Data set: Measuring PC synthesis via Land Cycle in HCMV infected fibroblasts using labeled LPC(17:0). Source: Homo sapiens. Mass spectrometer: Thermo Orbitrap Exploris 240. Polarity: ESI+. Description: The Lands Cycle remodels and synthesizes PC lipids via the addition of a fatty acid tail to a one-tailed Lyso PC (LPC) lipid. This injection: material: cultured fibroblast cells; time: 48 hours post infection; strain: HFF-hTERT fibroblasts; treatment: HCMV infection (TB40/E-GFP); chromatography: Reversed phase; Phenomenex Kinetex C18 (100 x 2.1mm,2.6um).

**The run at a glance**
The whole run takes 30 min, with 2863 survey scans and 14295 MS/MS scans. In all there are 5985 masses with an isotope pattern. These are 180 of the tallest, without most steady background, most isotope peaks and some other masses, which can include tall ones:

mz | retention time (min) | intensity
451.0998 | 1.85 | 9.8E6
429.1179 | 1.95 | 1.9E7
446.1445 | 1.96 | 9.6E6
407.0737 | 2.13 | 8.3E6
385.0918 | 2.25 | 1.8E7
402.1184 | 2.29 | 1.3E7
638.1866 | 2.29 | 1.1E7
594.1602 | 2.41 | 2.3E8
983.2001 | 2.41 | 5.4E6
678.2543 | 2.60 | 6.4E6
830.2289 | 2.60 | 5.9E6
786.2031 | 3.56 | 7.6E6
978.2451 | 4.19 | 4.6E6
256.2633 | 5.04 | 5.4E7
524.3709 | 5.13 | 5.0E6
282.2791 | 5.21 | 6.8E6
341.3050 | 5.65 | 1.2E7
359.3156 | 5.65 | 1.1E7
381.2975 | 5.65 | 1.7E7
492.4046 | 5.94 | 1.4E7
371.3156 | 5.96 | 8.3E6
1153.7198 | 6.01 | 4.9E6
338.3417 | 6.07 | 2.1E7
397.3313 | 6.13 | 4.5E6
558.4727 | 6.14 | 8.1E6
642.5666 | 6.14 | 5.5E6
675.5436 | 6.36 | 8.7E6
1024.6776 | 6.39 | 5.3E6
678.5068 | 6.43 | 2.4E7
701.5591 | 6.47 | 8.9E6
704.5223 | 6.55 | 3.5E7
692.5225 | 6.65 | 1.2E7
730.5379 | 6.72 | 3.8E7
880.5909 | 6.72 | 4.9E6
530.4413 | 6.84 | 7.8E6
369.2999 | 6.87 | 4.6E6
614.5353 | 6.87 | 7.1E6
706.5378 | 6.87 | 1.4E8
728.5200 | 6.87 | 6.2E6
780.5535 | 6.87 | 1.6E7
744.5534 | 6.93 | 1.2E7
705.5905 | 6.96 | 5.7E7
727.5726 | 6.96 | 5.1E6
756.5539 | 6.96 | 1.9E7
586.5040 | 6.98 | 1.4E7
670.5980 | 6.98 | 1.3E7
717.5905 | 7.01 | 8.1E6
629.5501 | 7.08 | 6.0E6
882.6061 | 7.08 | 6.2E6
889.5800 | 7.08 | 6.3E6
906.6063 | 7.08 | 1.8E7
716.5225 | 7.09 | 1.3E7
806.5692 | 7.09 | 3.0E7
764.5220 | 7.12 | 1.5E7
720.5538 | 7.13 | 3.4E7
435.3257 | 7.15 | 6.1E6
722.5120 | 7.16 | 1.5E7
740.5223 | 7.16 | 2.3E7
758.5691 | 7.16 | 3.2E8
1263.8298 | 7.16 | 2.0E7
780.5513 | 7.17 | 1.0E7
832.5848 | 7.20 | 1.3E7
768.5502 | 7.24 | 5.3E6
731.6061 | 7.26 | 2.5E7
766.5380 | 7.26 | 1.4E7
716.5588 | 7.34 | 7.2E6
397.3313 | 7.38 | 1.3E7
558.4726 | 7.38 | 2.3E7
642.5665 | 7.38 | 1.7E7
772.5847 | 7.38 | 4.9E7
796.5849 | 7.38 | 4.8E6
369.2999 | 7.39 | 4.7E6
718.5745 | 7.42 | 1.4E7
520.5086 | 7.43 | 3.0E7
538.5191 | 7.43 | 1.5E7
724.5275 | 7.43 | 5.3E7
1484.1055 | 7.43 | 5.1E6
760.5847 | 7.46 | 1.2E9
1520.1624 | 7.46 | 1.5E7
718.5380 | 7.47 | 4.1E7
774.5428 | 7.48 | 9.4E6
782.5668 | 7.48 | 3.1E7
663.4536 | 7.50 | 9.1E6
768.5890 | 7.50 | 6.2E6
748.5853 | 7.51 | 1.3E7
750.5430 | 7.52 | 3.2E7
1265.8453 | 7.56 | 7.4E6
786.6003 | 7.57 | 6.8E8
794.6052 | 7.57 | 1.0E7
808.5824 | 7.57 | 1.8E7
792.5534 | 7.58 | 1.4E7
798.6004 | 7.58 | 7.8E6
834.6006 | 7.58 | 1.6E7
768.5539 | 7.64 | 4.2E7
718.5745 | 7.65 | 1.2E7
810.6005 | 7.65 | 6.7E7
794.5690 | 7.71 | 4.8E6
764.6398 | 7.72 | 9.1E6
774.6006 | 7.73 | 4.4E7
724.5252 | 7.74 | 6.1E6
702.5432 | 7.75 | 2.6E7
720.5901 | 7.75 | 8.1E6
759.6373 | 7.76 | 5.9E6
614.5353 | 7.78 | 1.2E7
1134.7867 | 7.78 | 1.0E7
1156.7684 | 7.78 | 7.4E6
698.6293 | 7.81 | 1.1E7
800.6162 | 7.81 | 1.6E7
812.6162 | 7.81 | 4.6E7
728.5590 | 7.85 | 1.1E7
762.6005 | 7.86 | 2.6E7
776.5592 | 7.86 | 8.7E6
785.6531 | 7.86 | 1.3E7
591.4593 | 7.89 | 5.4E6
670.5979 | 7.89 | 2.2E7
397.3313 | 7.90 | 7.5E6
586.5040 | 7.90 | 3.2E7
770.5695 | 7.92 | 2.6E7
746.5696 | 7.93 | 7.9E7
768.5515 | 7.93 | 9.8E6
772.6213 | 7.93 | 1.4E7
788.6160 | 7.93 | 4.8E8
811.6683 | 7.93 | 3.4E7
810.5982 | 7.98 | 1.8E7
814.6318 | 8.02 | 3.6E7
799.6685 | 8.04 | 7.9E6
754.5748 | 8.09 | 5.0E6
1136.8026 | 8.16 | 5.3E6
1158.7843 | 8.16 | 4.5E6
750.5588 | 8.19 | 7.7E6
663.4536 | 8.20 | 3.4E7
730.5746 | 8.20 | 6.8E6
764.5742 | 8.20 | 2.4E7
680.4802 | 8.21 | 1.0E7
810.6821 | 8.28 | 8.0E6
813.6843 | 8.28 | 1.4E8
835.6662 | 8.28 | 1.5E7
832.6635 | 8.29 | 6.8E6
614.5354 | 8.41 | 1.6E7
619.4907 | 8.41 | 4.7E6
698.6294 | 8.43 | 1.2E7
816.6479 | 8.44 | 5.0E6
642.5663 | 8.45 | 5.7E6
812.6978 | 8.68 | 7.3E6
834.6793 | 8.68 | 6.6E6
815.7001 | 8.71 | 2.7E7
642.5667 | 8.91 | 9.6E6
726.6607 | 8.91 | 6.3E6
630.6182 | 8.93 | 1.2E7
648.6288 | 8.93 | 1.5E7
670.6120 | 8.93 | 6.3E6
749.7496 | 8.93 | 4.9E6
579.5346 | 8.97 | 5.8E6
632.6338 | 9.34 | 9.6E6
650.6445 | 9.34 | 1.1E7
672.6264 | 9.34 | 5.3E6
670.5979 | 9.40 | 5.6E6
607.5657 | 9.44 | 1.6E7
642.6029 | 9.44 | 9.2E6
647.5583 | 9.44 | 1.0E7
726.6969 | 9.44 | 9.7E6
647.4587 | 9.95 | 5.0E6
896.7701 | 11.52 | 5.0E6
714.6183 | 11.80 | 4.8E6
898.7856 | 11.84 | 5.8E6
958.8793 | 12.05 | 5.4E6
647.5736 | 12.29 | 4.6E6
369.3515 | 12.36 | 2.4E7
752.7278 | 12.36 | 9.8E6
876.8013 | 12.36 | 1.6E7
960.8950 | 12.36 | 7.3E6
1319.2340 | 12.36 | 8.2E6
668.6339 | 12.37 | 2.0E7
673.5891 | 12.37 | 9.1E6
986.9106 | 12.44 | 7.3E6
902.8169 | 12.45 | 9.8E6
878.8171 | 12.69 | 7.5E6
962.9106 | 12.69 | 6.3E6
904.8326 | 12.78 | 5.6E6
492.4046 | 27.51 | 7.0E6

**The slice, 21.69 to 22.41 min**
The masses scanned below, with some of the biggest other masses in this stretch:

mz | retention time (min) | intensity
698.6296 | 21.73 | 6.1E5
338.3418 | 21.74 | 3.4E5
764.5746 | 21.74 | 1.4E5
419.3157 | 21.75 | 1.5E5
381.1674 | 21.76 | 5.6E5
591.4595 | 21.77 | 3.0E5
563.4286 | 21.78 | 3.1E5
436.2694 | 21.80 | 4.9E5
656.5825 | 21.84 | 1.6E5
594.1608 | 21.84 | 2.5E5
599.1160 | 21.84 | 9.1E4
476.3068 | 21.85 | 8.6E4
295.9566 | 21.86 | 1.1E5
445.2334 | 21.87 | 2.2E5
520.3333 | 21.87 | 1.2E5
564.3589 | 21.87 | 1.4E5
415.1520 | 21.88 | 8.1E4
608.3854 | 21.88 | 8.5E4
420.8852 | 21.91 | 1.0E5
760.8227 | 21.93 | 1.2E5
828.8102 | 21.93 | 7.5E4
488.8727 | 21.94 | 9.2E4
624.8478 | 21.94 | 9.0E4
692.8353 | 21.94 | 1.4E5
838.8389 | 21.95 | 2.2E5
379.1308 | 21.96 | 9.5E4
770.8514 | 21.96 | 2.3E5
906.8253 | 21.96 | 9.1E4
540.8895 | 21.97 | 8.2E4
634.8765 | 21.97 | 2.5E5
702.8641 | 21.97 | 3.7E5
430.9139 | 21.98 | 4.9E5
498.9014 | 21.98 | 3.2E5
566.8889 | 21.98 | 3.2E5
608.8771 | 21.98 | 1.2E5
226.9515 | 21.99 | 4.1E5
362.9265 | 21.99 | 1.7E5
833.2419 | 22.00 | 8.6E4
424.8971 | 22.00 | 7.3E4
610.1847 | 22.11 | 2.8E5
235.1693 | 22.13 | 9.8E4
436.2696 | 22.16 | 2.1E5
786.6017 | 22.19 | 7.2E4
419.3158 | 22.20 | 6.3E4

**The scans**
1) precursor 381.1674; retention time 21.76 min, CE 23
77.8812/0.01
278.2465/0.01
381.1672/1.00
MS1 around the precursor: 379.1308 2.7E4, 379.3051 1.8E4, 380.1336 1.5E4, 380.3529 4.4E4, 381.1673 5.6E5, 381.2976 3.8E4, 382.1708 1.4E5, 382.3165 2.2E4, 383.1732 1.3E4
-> Ion formula probably C21H26NaO5+. This ion alone may not settle the call.

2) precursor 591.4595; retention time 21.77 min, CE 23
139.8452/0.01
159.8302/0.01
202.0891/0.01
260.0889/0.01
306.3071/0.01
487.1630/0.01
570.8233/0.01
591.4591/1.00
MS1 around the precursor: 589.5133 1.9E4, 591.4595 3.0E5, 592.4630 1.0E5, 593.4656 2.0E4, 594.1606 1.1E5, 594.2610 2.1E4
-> Ion formula C34H64NaO6+; adduct and structure open. This ion alone may not settle the call.

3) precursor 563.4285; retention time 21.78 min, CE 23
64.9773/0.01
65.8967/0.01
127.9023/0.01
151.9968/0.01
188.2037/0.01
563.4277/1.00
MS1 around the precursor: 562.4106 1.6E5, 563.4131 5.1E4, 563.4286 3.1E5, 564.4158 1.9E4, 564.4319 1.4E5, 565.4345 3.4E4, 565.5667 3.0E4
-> Ion formula C32H60NaO6+; adduct and structure open. A better scan would help confirm this.

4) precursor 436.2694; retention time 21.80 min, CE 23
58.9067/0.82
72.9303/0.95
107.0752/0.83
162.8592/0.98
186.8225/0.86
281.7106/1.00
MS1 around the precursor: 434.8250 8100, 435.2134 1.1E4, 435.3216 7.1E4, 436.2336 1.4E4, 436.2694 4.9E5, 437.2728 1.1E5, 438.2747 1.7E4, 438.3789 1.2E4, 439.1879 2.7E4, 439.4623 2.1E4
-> Ion formula probably C24H38NO6+. A better scan would help confirm this. Some main peaks are unassigned, so the spectrum may be mixed.

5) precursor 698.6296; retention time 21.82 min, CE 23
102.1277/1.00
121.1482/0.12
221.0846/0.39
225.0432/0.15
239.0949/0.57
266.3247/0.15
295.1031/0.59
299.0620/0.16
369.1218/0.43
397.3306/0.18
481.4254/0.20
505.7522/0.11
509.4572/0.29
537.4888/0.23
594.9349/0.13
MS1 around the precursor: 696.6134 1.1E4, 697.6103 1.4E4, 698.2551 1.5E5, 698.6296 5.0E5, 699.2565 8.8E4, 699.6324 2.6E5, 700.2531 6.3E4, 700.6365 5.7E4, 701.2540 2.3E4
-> Ion formula C42H84NO6+; adduct and structure open.

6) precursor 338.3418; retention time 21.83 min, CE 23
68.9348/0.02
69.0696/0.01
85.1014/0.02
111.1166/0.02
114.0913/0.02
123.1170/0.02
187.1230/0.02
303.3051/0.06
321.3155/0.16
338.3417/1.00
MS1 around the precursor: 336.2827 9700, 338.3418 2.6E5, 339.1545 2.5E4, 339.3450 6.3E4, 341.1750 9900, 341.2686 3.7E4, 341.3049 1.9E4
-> Tentatively the lipid FA 22:1 amide (C22H43NO, [M+H]+).
Peak formulas, by exact mass:
  69.0696: C5H9+
  85.1014: C6H13+
  111.1166: C8H15+
  114.0913: C6H12NO+
  123.1170: C9H15+
  303.3051: C22H39+ loss of H2O + NH3
  321.3155: C22H41O+ loss of NH3
  338.3417: C22H44NO+ (precursor)

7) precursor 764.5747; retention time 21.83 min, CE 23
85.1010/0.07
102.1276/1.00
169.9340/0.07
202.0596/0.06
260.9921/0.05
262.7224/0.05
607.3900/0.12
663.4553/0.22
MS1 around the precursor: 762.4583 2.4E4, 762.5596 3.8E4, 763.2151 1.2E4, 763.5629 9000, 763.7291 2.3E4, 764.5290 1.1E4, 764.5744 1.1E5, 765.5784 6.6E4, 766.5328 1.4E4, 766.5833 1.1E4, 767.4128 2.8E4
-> Formula: undetermined. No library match.

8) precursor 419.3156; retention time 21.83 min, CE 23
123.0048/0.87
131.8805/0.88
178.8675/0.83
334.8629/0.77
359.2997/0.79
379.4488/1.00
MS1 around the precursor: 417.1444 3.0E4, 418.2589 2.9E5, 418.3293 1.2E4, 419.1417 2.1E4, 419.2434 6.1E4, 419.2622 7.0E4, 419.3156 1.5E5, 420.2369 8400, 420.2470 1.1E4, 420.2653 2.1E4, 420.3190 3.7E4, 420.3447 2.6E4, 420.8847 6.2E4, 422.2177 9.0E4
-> Ion formula C26H43O4+; adduct and structure open. A better scan would help confirm this. Some main peaks are unassigned, so the spectrum may be mixed.

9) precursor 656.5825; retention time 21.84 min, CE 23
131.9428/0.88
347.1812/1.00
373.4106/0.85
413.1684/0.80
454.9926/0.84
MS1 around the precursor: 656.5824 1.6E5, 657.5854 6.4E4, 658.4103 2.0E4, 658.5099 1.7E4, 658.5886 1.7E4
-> Ion formula C39H78NO6+; adduct and structure open. A better scan would help confirm this. Some main peaks are unassigned, so the spectrum may be mixed.

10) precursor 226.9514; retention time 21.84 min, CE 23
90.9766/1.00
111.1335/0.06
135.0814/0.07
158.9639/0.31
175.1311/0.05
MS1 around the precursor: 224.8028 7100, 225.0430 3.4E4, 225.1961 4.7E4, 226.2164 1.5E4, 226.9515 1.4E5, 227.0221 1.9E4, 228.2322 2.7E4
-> Reads as salt cluster ion.

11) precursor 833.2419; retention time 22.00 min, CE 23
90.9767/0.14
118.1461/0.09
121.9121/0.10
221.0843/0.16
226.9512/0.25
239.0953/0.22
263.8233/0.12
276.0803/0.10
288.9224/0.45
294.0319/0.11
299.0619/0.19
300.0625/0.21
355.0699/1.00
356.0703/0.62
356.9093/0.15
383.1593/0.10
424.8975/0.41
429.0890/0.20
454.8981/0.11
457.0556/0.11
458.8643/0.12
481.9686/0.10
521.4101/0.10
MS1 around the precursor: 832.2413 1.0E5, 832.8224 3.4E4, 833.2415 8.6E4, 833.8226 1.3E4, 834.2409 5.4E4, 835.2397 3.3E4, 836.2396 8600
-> Reads as siloxane background ion.

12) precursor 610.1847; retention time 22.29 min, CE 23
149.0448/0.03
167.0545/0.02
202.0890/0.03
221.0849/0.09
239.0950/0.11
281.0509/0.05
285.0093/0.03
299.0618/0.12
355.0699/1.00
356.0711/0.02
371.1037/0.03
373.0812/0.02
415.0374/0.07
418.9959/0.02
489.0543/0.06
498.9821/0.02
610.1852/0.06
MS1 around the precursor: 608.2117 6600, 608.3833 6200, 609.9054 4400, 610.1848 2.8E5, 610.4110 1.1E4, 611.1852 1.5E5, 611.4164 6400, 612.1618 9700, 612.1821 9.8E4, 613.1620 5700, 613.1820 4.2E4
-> Reads as siloxane background ion.

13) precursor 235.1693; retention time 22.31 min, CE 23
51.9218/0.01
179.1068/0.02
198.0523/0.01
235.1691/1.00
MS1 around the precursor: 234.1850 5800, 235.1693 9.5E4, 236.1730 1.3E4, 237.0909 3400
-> Ion formula C15H23O2+; adduct and structure open.

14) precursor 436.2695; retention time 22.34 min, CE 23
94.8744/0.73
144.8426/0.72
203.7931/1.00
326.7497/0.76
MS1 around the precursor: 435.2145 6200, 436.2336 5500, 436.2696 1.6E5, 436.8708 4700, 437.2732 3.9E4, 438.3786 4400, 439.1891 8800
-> Ion formula probably C24H38NO6+. This ion alone may not settle the call. Some main peaks are unassigned, so the spectrum may be mixed.

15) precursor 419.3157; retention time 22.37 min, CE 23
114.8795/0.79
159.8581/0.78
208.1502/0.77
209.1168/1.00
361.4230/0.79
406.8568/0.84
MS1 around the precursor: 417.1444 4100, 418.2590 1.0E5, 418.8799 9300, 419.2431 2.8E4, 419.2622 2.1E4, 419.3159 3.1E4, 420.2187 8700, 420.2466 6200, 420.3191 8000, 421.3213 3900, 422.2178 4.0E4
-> Ion formula probably C26H43O4+. Some main peaks are unassigned, so the spectrum may be mixed. The spectrum may be mixed.

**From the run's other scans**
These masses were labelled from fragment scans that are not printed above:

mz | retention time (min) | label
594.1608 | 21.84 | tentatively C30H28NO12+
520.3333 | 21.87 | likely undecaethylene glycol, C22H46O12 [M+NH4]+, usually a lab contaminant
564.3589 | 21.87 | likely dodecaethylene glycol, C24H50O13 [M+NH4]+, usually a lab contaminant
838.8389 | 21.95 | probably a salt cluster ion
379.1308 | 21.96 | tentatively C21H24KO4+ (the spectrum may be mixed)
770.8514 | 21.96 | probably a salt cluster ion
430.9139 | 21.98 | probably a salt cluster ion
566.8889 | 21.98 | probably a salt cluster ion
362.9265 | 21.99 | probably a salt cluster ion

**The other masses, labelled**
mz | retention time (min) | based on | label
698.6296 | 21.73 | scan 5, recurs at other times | probably C42H84NO6+ (perhaps background, or a peak's tail)
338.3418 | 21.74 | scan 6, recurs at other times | tentatively FA 22:1 amide, C22H43NO [M+H]+, usually a lab contaminant (perhaps background, or a peak's tail)
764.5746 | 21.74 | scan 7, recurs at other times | no label (perhaps background, or a peak's tail)
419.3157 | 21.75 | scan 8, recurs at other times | probably C26H43O4+ (the spectrum may be mixed) (perhaps background, or a peak's tail)
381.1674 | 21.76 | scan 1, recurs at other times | tentatively C21H26NaO5+ (perhaps background, or a peak's tail)
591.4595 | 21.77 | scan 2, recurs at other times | probably C34H64NaO6+ (perhaps background, or a peak's tail)
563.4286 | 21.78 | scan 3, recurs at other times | probably C32H60NaO6+ (perhaps background, or a peak's tail)
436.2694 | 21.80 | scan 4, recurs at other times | tentatively C24H38NO6+ (the spectrum may be mixed) (perhaps background, or a peak's tail)
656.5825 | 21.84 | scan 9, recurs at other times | probably C39H78NO6+ (the spectrum may be mixed) (perhaps background, or a peak's tail)
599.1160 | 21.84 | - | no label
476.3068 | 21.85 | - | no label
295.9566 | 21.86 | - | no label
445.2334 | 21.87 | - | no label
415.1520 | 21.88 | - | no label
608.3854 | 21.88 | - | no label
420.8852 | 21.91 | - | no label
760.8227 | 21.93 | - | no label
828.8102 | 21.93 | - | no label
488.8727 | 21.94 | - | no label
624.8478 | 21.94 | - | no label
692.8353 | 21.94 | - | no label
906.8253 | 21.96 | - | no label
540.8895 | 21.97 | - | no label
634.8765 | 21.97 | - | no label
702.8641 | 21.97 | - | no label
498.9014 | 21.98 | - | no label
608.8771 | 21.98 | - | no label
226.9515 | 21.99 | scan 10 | probably a salt cluster ion
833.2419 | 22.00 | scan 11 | probably a siloxane background ion
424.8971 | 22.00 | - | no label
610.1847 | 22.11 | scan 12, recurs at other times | probably a siloxane background ion (perhaps background, or a peak's tail)
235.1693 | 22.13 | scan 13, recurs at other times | probably C15H23O2+ (perhaps background, or a peak's tail)
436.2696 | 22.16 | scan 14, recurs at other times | tentatively C24H38NO6+ (the spectrum may be mixed) (perhaps background, or a peak's tail)
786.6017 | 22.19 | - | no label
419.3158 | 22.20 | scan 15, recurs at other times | tentatively C26H43O4+ (the spectrum may be mixed) (perhaps background, or a peak's tail)